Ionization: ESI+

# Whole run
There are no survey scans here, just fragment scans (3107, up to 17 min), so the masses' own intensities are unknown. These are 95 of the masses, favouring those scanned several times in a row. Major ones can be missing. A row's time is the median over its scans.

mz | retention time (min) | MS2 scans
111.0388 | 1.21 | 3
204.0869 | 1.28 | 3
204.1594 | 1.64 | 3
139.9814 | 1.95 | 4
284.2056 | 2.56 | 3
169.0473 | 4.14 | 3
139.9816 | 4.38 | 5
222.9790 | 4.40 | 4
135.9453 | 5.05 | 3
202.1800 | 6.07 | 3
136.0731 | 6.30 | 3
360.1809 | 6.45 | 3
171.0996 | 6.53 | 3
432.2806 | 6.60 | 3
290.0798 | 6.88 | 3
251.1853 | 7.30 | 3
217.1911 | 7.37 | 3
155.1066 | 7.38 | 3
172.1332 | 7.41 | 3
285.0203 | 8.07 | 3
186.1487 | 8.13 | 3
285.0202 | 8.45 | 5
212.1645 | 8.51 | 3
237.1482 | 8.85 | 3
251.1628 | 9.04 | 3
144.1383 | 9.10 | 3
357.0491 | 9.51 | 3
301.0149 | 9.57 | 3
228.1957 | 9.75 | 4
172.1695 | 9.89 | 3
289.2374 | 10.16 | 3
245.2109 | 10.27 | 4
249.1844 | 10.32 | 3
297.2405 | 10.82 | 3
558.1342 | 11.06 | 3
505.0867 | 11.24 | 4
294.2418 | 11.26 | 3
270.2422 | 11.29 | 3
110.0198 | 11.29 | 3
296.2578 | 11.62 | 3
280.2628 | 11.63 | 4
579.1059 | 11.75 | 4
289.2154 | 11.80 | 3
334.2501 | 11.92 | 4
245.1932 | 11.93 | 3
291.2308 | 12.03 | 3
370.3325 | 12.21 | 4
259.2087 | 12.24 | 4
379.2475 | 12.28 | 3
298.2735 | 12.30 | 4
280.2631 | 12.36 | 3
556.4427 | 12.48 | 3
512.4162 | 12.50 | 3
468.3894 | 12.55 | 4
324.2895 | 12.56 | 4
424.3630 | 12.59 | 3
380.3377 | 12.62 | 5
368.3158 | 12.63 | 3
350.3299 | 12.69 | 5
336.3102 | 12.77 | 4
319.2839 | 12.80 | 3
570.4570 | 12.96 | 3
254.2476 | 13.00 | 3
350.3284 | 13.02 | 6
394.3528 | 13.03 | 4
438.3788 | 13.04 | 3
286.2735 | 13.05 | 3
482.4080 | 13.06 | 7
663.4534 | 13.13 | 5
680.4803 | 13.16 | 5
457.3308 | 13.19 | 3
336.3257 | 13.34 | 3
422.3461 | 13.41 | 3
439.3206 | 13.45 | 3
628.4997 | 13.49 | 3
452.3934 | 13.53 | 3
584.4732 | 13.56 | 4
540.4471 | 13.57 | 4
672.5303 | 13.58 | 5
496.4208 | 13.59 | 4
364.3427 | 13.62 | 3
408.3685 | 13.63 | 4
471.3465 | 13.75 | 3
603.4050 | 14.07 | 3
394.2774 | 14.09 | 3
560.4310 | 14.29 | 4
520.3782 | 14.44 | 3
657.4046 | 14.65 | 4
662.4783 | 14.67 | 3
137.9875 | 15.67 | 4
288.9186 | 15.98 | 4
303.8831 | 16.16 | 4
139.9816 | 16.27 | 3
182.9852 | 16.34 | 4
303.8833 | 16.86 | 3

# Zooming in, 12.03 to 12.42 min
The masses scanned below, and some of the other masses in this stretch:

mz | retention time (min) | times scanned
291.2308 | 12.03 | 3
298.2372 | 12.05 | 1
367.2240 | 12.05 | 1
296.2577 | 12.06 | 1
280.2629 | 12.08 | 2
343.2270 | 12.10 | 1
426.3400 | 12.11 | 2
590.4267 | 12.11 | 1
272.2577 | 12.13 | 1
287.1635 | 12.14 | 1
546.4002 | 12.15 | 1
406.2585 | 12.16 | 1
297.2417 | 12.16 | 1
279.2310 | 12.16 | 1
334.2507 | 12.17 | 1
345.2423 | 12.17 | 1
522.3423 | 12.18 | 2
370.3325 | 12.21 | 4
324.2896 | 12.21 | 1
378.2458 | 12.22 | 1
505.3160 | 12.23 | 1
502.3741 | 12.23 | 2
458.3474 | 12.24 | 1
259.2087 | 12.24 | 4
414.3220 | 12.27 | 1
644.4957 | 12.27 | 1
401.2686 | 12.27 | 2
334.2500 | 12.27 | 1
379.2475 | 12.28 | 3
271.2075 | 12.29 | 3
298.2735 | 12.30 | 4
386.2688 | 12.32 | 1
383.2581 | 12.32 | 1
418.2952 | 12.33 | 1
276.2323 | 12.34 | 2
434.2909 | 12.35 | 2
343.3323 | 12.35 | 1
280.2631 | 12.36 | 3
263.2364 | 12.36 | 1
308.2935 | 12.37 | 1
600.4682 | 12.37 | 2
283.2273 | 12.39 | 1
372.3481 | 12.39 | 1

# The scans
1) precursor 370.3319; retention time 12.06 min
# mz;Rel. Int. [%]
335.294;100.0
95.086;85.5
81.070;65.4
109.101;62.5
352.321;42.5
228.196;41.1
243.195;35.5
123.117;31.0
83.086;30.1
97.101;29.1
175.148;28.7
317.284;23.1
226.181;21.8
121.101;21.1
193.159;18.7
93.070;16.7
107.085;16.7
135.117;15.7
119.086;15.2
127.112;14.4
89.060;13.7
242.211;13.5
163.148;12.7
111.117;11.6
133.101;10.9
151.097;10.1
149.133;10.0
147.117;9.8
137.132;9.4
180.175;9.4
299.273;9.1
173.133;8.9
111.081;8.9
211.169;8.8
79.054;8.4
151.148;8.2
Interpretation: Likely formula C22H43NO3 ([M+H]+, ion C22H44NO3+). Estimated probability 0.78.
Peak assignments:
79.054 C6H7+
81.070 C6H9+
83.086 C6H11+
93.070 C7H9+
95.086 C7H11+
97.101 C7H13+
107.085 C8H11+
109.101 C8H13+
111.081 C7H11O+
111.117 C8H15+
119.086 C9H11+
121.101 C9H13+
123.117 C9H15+
127.112 C8H15O+
133.101 C10H13+
135.117 C10H15+
137.132 C10H17+
147.117 C11H15+
149.133 C11H17+
151.148 C11H19+
163.148 C12H19+
173.133 C13H17+
175.148 C13H19+
180.175 C12H22N+
193.159 C13H21O+
211.169 C13H23O2+
226.181 C13H24NO2+
228.196 C13H26NO2+
242.211 C14H28NO2+
243.195 C14H27O3+
299.273 C22H35+
317.284 C22H37O+ (loss of 2 H2O + NH3)
335.294 C22H39O2+ (loss of H2O + NH3)
352.321 C22H42NO2+ (loss of H2O)

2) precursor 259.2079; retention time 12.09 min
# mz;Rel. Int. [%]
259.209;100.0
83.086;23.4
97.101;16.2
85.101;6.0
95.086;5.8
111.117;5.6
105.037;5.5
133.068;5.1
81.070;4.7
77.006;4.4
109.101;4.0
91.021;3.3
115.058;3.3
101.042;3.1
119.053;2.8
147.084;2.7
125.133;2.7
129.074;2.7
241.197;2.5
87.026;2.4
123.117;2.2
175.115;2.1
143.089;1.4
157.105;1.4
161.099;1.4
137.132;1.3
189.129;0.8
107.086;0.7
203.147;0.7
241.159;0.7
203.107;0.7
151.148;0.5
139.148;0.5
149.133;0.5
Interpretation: Likely formula C15H30OS ([M+H]+, ion C15H31OS+). Estimated probability 0.92.
Peak assignments:
77.006 C2H5OS+
81.070 C6H9+
83.086 C6H11+
85.101 C6H13+
87.026 C4H7S+
91.021 C3H7OS+
95.086 C7H11+
97.101 C7H13+
101.042 C5H9S+
105.037 C4H9OS+
109.101 C8H13+
111.117 C8H15+
115.058 C6H11S+
119.053 C5H11OS+
123.117 C9H15+
125.133 C9H17+
129.074 C7H13S+
133.068 C6H13OS+
137.132 C10H17+
143.089 C8H15S+
147.084 C7H15OS+
157.105 C9H17S+
161.099 C8H17OS+ (loss of C7H14)
175.115 C9H19OS+ (loss of C6H12)
241.197 C15H29S+ (loss of H2O)
259.209 C15H31OS+ (precursor)

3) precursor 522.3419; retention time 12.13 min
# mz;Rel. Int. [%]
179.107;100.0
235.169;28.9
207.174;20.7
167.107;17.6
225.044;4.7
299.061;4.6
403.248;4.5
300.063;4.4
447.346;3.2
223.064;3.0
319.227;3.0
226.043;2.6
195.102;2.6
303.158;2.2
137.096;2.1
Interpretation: Tentative composition C29H48NO7+. Estimated probability 0.59.
Peak assignments:
167.107 C10H15O2+
179.107 C11H15O2+
207.174 C14H23O+
235.169 C15H23O2+
403.248 C24H35O5+

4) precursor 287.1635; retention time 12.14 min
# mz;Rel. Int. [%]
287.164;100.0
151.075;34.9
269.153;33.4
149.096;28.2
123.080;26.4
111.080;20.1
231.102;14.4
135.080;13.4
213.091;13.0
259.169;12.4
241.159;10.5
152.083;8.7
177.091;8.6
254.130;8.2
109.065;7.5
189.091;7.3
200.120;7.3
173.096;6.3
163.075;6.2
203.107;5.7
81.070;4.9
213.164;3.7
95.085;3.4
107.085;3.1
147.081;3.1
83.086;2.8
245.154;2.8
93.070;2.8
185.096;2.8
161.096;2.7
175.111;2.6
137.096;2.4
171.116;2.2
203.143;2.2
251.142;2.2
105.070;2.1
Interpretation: Composition C18H23O3+; not identified further. Estimated probability 0.99.
Peak assignments:
81.070 C6H9+
83.086 C6H11+
93.070 C7H9+
95.085 C7H11+
105.070 C8H9+
107.085 C8H11+
109.065 C7H9O+
111.080 C7H11O+
123.080 C8H11O+
135.080 C9H11O+
137.096 C9H13O+
147.081 C10H11O+
149.096 C10H13O+
151.075 C9H11O2+
152.083 C9H12O2+•
161.096 C11H13O+
163.075 C10H11O2+
171.116 C13H15+
173.096 C12H13O+
175.111 C12H15O+
177.091 C11H13O2+
185.096 C13H13O+
189.091 C12H13O2+ (loss of C6H10O)
200.120 C14H16O+•
203.107 C13H15O2+ (loss of C5H8O)
203.143 C14H19O+ (loss of C4H4O2)
213.091 C14H13O2+ (loss of C4H10O)
213.164 C16H21+ (loss of C2H2O3)
231.102 C14H15O3+ (loss of C4H8)
241.159 C17H21O+ (loss of CH2O2)
245.154 C16H21O2+ (loss of C2H2O)
251.142 C18H19O+ (loss of 2 H2O)
254.130 C17H18O2+•
259.169 C17H23O2+ (loss of CO)
269.153 C18H21O2+ (loss of H2O)
287.164 C18H23O3+ (precursor)

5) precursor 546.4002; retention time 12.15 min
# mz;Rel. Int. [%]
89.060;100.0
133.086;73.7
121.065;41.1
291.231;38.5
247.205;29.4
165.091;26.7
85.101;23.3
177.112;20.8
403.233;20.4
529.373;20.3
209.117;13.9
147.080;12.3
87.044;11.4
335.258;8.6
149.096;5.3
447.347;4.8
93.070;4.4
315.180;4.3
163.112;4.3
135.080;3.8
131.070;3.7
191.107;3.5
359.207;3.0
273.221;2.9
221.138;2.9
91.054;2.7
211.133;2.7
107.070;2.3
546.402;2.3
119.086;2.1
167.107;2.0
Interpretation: [M+NH4]+ of C29H52O8; a weak lead is CCCCCCCCCc1ccc(OCCOCCOCCOCCOCCOCCOCCO)cc1 or something close to it. Estimated probability 0.52. Class: Benzene and substituted derivatives.
Peak assignments:
85.101 C6H13+
87.044 C4H7O2+
93.070 C7H9+
121.065 C8H9O+
147.080 C10H11O+
149.096 C10H13O+
163.112 C11H15O+
165.091 C10H13O2+
209.117 C12H17O3+
247.205 C17H27O+
291.231 C19H31O2+
315.180 C16H27O6+
403.233 C20H35O8+
447.347 C28H47O4+
529.373 C29H53O8+ (loss of NH3)
546.402 C29H56NO8+ (precursor)
Candidates for C29H52O8 [M+NH4]+, with the chance of each:
CCCCCCCCCc1ccc(OCCOCCOCCOCCOCCOCCOCCO)cc1, p=22%
CCCCCCC(C)(C)c1ccc(OCCOCCOCCOCCOCCOCCOCCO)cc1, p=18%
something else, p=60%

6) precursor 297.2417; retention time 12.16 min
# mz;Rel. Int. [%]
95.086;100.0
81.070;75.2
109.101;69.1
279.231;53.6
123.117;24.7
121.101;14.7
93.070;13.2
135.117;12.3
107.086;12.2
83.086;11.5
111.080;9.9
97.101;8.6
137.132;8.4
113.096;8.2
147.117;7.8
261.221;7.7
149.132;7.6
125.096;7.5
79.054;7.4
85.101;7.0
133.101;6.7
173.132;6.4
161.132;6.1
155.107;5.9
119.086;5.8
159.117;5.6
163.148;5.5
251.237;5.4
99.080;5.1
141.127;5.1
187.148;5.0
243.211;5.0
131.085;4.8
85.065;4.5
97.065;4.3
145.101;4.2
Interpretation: Composition C18H33O3+; not identified further. Estimated probability 1.00.
Peak assignments:
79.054 C6H7+
81.070 C6H9+
83.086 C6H11+
85.065 C5H9O+
85.101 C6H13+
93.070 C7H9+
95.086 C7H11+
97.065 C6H9O+
97.101 C7H13+
99.080 C6H11O+
107.086 C8H11+
109.101 C8H13+
111.080 C7H11O+
113.096 C7H13O+
119.086 C9H11+
121.101 C9H13+
123.117 C9H15+
125.096 C8H13O+
131.085 C10H11+
133.101 C10H13+
135.117 C10H15+
137.132 C10H17+
141.127 C9H17O+
145.101 C11H13+
147.117 C11H15+
149.132 C11H17+
155.107 C9H15O2+
159.117 C12H15+
161.132 C12H17+
163.148 C12H19+
243.211 C18H27+ (loss of 3 H2O)
251.237 C17H31O+ (loss of CH2O2)
261.221 C18H29O+ (loss of 2 H2O)
279.231 C18H31O2+ (loss of H2O)

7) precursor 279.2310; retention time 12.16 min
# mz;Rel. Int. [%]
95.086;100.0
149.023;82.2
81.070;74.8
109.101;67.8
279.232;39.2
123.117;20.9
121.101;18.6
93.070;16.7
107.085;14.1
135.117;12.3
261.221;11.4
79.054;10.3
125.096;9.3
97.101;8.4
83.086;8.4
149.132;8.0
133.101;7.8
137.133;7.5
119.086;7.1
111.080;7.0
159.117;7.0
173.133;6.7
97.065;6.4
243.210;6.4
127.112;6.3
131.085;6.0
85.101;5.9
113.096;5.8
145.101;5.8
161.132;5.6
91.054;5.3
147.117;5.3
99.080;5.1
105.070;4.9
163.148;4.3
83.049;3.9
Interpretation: Likely the lipid FA 18:3 (C18H30O2, [M+H]+). Estimated probability 0.81.
Peak assignments:
79.054 C6H7+
81.070 C6H9+
83.086 C6H11+
85.101 C6H13+
91.054 C7H7+
93.070 C7H9+
95.086 C7H11+
97.065 C6H9O+
97.101 C7H13+
99.080 C6H11O+
105.070 C8H9+
107.085 C8H11+
109.101 C8H13+
111.080 C7H11O+
113.096 C7H13O+
119.086 C9H11+
121.101 C9H13+
123.117 C9H15+
125.096 C8H13O+
127.112 C8H15O+
131.085 C10H11+
133.101 C10H13+
135.117 C10H15+
137.133 C10H17+
145.101 C11H13+
147.117 C11H15+
149.132 C11H17+
161.132 C12H17+
163.148 C12H19+
243.210 C18H27+ (loss of 2 H2O)
261.221 C18H29O+ (loss of H2O)
279.232 C18H31O2+ (precursor)

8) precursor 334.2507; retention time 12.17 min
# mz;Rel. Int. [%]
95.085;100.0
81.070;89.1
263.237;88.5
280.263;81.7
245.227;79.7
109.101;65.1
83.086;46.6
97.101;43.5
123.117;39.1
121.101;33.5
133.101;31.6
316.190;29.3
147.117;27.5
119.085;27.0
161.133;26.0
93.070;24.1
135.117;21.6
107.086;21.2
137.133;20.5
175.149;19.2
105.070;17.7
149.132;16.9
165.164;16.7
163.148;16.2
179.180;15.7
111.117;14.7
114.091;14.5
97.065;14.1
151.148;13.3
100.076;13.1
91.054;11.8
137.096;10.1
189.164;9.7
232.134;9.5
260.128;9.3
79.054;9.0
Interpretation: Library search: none. Formula: undetermined. Fragments with one fitting formula: 165.164 C12H21+, 163.148 C12H19+, 161.133 C12H17+, 151.148 C11H19+, 149.132 C11H17+, 147.117 C11H15+, 137.133 C10H17+, 137.096 C9H13O+, 135.117 C10H15+, 133.101 C10H13+, 123.117 C9H15+, 121.101 C9H13+, 119.085 C9H11+, 111.117 C8H15+, 109.101 C8H13+, 107.086 C8H11+, 105.070 C8H9+, 100.076 C5H10NO+, 97.101 C7H13+, 97.065 C6H9O+, 95.085 C7H11+, 93.070 C7H9+, 91.054 C7H7+, 83.086 C6H11+, 81.070 C6H9+, 79.054 C6H7+.

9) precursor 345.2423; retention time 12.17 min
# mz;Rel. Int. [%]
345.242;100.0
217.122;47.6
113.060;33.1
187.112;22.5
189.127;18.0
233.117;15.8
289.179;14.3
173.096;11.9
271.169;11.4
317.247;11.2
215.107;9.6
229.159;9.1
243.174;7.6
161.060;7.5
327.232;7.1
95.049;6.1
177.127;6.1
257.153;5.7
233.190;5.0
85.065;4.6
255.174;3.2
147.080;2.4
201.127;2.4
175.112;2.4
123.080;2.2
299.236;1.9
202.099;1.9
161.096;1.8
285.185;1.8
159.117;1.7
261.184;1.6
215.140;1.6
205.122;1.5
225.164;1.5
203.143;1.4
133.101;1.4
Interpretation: Composition C22H33O3+; not identified further. Estimated probability 1.00.
Peak assignments:
85.065 C5H9O+
95.049 C6H7O+
113.060 C6H9O2+
123.080 C8H11O+
147.080 C10H11O+
161.060 C10H9O2+
173.096 C12H13O+
175.112 C12H15O+
177.127 C12H17O+
187.112 C13H15O+
189.127 C13H17O+
201.127 C14H17O+
215.107 C14H15O2+
217.122 C14H17O2+
229.159 C16H21O+
233.117 C14H17O3+
233.190 C16H25O+
243.174 C17H23O+
255.174 C18H23O+ (loss of C4H10O2)
257.153 C17H21O2+ (loss of C5H12O)
271.169 C18H23O2+ (loss of C4H10O)
289.179 C18H25O3+ (loss of C4H8)
299.236 C21H31O+ (loss of CH2O2)
317.247 C21H33O2+ (loss of CO)
327.232 C22H31O2+ (loss of H2O)
345.242 C22H33O3+ (precursor)

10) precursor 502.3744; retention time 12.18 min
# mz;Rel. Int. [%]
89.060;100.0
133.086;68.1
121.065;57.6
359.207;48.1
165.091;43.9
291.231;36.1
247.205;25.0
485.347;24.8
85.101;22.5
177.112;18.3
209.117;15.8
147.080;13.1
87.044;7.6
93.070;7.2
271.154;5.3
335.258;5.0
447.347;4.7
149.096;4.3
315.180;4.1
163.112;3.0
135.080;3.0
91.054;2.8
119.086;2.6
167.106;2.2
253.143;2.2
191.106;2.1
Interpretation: Likely formula C27H48O7 ([M+NH4]+, ion C27H52NO7+). Estimated probability 1.00. Class: Benzene and substituted derivatives.
Peak assignments:
85.101 C6H13+
87.044 C4H7O2+
93.070 C7H9+
121.065 C8H9O+
147.080 C10H11O+
149.096 C10H13O+
165.091 C10H13O2+
209.117 C12H17O3+
247.205 C17H27O+
271.154 C14H23O5+
315.180 C16H27O6+
359.207 C18H31O7+
485.347 C27H49O7+ (loss of NH3)
Candidates for C27H48O7 [M+NH4]+, with the chance of each:
CCCCCCC(C)(C)c1ccc(OCCOCCOCCOCCOCCOCCO)cc1, p=21%
CCCCCCCCCc1ccc(OCCOCCOCCOCCOCCOCCO)cc1, p=14%
something else, p=65%

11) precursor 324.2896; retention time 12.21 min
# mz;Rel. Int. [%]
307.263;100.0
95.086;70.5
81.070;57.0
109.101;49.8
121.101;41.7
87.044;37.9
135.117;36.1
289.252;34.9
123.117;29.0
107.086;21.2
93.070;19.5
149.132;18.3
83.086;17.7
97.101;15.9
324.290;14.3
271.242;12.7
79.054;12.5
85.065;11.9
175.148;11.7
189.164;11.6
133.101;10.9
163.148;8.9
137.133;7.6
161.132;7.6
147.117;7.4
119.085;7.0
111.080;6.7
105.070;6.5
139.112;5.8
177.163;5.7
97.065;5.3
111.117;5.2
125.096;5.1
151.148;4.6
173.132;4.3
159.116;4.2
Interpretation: Composition C20H38NO2+; not identified further. Estimated probability 1.00.
Peak assignments:
79.054 C6H7+
81.070 C6H9+
83.086 C6H11+
85.065 C5H9O+
87.044 C4H7O2+
93.070 C7H9+
95.086 C7H11+
97.065 C6H9O+
97.101 C7H13+
105.070 C8H9+
107.086 C8H11+
109.101 C8H13+
111.080 C7H11O+
111.117 C8H15+
119.085 C9H11+
121.101 C9H13+
123.117 C9H15+
125.096 C8H13O+
133.101 C10H13+
135.117 C10H15+
137.133 C10H17+
139.112 C9H15O+
147.117 C11H15+
149.132 C11H17+
151.148 C11H19+
159.116 C12H15+
161.132 C12H17+
163.148 C12H19+
173.132 C13H17+
175.148 C13H19+
177.163 C13H21+
271.242 C20H31+ (loss of 2 H2O + NH3)
289.252 C20H33O+ (loss of H2O + NH3)
307.263 C20H35O2+ (loss of NH3)
324.290 C20H38NO2+ (precursor)

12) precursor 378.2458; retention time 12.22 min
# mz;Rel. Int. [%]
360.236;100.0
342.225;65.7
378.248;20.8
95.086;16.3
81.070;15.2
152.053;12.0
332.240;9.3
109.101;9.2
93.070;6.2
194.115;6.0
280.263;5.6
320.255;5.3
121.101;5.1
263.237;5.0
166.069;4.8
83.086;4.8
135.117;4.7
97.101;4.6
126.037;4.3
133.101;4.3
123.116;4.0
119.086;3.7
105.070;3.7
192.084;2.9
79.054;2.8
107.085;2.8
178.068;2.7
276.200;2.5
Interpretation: Tentative composition C22H36NO2S+. Estimated probability 0.69.
Peak assignments:
81.070 C6H9+
83.086 C6H11+
93.070 C7H9+
95.086 C7H11+
97.101 C7H13+
109.101 C8H13+
121.101 C9H13+
123.116 C9H15+
126.037 C6H8NS+
133.101 C10H13+
135.117 C10H15+
152.053 C8H10NS+
166.069 C9H12NS+
263.237 C18H31O+
280.263 C18H34NO+ (loss of C4H2OS)
332.240 C21H34NS+ (loss of CH2O2)
342.225 C22H32NS+ (loss of 2 H2O)
360.236 C22H34NOS+ (loss of H2O)
378.248 C22H36NO2S+ (precursor)

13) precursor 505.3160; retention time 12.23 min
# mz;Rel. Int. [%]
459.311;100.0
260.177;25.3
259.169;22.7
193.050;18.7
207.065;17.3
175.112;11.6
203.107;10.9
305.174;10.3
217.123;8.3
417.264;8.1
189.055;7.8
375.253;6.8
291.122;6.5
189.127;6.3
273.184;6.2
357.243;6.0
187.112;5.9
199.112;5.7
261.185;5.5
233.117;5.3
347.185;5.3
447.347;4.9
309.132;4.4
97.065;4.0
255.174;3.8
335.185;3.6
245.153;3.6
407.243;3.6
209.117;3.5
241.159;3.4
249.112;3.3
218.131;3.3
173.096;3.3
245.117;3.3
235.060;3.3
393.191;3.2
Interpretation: Tentative composition C29H45O7+. Estimated probability 0.76.
Peak assignments:
175.112 C12H15O+
187.112 C13H15O+
189.055 C11H9O3+
189.127 C13H17O+
193.050 C10H9O4+
199.112 C14H15O+
203.107 C13H15O2+
207.065 C11H11O4+
217.123 C14H17O2+
233.117 C14H17O3+
259.169 C17H23O2+
260.177 C17H24O2+•
261.185 C17H25O2+
273.184 C18H25O2+
291.122 C16H19O5+
305.174 C18H25O4+
309.132 C16H21O6+
347.185 C20H27O5+
357.243 C23H33O3+
375.253 C23H35O4+
417.264 C25H37O5+ (loss of C4H8O2)
459.311 C28H43O5+ (loss of CH2O2)

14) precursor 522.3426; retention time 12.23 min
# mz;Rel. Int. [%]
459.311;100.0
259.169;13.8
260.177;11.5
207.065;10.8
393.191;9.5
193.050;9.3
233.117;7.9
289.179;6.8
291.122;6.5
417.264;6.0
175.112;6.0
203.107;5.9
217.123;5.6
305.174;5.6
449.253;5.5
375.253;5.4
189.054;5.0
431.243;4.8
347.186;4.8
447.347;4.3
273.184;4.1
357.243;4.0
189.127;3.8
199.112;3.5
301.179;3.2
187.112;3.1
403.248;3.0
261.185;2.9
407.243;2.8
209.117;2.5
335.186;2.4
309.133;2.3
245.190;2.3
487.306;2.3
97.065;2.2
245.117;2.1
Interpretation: Likely formula C29H44O7 ([M+NH4]+, ion C29H48NO7+). Estimated probability 0.86.
Peak assignments:
175.112 C12H15O+
189.054 C11H9O3+
193.050 C10H9O4+
203.107 C13H15O2+
207.065 C11H11O4+
217.123 C14H17O2+
233.117 C14H17O3+
259.169 C17H23O2+
260.177 C17H24O2+•
273.184 C18H25O2+
289.179 C18H25O3+
291.122 C16H19O5+
305.174 C18H25O4+
347.186 C20H27O5+
357.243 C23H33O3+
375.253 C23H35O4+
393.191 C21H29O7+
417.264 C25H37O5+
447.347 C28H47O4+ (loss of CHNO3)
449.253 C25H37O7+ (loss of C4H11N)
459.311 C28H43O5+ (loss of CH5NO2)

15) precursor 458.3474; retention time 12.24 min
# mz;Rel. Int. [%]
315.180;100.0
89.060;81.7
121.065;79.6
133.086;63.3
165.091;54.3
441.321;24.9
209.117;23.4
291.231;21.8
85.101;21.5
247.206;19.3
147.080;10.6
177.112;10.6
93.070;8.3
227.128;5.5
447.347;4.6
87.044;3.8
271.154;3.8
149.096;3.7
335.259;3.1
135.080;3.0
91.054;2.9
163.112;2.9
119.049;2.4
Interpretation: Likely formula C25H44O6 ([M+NH4]+, ion C25H48NO6+). Estimated probability 1.00.
Peak assignments:
85.101 C6H13+
93.070 C7H9+
121.065 C8H9O+
147.080 C10H11O+
165.091 C10H13O2+
209.117 C12H17O3+
227.128 C12H19O4+
247.206 C17H27O+
315.180 C16H27O6+
441.321 C25H45O6+ (loss of NH3)
Candidates for C25H44O6 [M+NH4]+, with the chance of each:
CCCCCCC(C)(C)c1ccc(OCCOCCOCCOCCOCCO)cc1, p=28%
CCCCCCCCCc1ccc(OCCOCCOCCOCCOCCO)cc1, p=14%
something else, p=58%

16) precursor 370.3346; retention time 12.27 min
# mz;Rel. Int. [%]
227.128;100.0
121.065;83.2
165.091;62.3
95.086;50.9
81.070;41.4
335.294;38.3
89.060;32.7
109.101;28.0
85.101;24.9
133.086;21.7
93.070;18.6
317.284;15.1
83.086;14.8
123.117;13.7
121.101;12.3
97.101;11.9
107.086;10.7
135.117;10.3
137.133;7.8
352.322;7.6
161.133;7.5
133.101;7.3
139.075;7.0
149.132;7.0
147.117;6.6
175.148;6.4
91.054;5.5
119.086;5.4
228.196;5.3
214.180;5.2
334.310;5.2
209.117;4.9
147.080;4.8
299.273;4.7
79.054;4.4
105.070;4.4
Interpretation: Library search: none. Formula: undetermined. Fragments with one fitting formula: 161.133 C12H17+, 149.132 C11H17+, 147.117 C11H15+, 137.133 C10H17+, 135.117 C10H15+, 133.101 C10H13+, 133.086 C6H13O3+, 123.117 C9H15+, 121.101 C9H13+, 121.065 C8H9O+, 119.086 C9H11+, 109.101 C8H13+, 107.086 C8H11+, 97.101 C7H13+, 95.086 C7H11+, 93.070 C7H9+, 91.054 C7H7+, 89.060 C4H9O2+, 85.101 C6H13+, 83.086 C6H11+, 81.070 C6H9+.

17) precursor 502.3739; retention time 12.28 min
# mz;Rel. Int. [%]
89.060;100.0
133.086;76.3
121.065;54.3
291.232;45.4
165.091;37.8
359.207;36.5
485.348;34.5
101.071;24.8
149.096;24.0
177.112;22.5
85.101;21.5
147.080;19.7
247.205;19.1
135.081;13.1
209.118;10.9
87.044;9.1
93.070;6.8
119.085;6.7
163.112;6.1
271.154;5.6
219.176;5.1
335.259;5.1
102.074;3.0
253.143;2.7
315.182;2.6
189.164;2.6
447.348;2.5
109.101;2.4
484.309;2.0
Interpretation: Likely formula C27H48O7 ([M+NH4]+, ion C27H52NO7+). Estimated probability 0.99.
Peak assignments:
85.101 C6H13+
87.044 C4H7O2+
93.070 C7H9+
119.085 C9H11+
121.065 C8H9O+
135.081 C9H11O+
147.080 C10H11O+
149.096 C10H13O+
163.112 C11H15O+
165.091 C10H13O2+
209.118 C12H17O3+
247.205 C17H27O+
271.154 C14H23O5+
359.207 C18H31O7+
485.348 C27H49O7+ (loss of NH3)
Candidates for C27H48O7 [M+NH4]+, with the chance of each:
CCCCCCC(C)(C)c1ccc(OCCOCCOCCOCCOCCOCCO)cc1, p=21%
CCCCCCCCCc1ccc(OCCOCCOCCOCCOCCOCCO)cc1, p=14%
something else, p=65%

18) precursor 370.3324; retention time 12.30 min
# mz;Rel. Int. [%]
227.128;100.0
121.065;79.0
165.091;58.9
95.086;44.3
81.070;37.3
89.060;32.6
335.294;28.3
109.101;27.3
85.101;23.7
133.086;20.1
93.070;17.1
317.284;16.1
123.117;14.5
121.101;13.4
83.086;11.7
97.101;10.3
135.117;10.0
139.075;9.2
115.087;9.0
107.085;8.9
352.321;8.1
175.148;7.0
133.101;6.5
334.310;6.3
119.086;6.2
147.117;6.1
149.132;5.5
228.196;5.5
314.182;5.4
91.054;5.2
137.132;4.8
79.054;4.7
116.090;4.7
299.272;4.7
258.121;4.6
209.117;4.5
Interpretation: Tentative composition C22H44NO3+. Estimated probability 0.69.
Peak assignments:
79.054 C6H7+
81.070 C6H9+
83.086 C6H11+
85.101 C6H13+
91.054 C7H7+
93.070 C7H9+
95.086 C7H11+
97.101 C7H13+
107.085 C8H11+
109.101 C8H13+
119.086 C9H11+
121.065 C8H9O+
121.101 C9H13+
123.117 C9H15+
133.101 C10H13+
135.117 C10H15+
137.132 C10H17+
139.075 C8H11O2+
147.117 C11H15+
149.132 C11H17+
165.091 C10H13O2+
175.148 C13H19+
228.196 C13H26NO2+
299.272 C22H35+
317.284 C22H37O+ (loss of 2 H2O + NH3)
334.310 C22H40NO+ (loss of 2 H2O)
335.294 C22H39O2+ (loss of H2O + NH3)
352.321 C22H42NO2+ (loss of H2O)

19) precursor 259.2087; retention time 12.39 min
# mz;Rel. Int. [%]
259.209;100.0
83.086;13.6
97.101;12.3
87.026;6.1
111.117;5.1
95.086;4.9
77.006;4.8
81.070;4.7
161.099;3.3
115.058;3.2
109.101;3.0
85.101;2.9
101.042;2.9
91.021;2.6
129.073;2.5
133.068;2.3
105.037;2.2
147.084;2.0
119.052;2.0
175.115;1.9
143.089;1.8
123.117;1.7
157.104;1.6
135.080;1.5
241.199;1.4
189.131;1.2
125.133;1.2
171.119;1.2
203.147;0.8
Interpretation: Likely formula C15H30OS ([M+H]+, ion C15H31OS+). Estimated probability 0.92.
Peak assignments:
77.006 C2H5OS+
81.070 C6H9+
83.086 C6H11+
85.101 C6H13+
87.026 C4H7S+
91.021 C3H7OS+
95.086 C7H11+
97.101 C7H13+
101.042 C5H9S+
105.037 C4H9OS+
109.101 C8H13+
111.117 C8H15+
115.058 C6H11S+
119.052 C5H11OS+
123.117 C9H15+
125.133 C9H17+
129.073 C7H13S+
133.068 C6H13OS+
143.089 C8H15S+
147.084 C7H15OS+
157.104 C9H17S+
161.099 C8H17OS+ (loss of C7H14)
171.119 C10H19S+ (loss of C5H12O)
175.115 C9H19OS+ (loss of C6H12)
189.131 C10H21OS+ (loss of C5H10)
203.147 C11H23OS+ (loss of C4H8)
241.199 C15H29S+ (loss of H2O)
259.209 C15H31OS+ (precursor)

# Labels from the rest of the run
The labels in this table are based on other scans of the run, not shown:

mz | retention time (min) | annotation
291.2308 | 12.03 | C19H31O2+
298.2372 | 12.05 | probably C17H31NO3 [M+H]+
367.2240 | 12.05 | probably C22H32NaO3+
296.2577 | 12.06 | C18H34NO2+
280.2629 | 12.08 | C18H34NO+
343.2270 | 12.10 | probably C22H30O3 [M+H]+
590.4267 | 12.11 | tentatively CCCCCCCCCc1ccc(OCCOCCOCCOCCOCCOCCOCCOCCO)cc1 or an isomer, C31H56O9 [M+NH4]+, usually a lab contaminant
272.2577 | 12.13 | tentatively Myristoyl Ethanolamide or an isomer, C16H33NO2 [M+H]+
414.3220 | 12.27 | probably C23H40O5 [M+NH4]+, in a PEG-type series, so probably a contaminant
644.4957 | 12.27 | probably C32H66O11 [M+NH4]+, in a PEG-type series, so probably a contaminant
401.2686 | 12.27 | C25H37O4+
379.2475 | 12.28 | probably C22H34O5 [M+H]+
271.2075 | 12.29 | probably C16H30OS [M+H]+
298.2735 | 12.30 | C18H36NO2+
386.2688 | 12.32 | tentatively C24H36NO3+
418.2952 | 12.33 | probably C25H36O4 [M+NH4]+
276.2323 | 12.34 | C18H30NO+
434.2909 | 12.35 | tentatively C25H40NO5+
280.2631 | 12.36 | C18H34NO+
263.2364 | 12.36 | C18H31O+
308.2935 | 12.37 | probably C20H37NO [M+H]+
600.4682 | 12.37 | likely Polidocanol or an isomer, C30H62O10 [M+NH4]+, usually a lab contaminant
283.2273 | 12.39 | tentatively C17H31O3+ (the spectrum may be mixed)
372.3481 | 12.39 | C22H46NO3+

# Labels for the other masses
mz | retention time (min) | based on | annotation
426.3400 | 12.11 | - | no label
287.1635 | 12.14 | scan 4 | C18H23O3+
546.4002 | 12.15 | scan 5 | tentatively CCCCCCCCCc1ccc(OCCOCCOCCOCCOCCOCCOCCO)cc1 or an isomer, C29H52O8 [M+NH4]+, usually a lab contaminant
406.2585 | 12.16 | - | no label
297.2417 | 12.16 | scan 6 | C18H33O3+
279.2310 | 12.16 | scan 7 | likely FA 18:3, C18H30O2 [M+H]+
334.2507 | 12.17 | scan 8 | no label
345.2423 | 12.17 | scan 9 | C22H33O3+
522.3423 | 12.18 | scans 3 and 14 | probably C29H44O7 [M+NH4]+
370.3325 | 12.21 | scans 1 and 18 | probably C22H43NO3 [M+H]+
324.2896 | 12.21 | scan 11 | C20H38NO2+
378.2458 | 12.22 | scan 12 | tentatively C22H36NO2S+
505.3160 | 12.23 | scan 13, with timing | probably [M+H]+ of the molecule that gives 522.3423 (C29H44O7)
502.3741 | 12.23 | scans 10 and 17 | probably C27H48O7 [M+NH4]+, in a PEG-type series, so probably a contaminant
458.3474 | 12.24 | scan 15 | probably C25H44O6 [M+NH4]+, in a PEG-type series, so probably a contaminant
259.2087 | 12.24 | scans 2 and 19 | probably C15H30OS [M+H]+
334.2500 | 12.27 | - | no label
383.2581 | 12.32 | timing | probably [M+H-H2O]+ of the molecule that gives 418.2952 (C25H36O4)
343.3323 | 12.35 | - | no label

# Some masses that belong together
- At 12.18 min, 2 masses probably come from one molecule, C29H44O7: 522.3423 [M+NH4]+ and 505.3160 [M+H]+.
- At 12.33 min, 2 masses probably come from one molecule, C25H36O4: 418.2952 [M+NH4]+ and 383.2581 [M+H-H2O]+.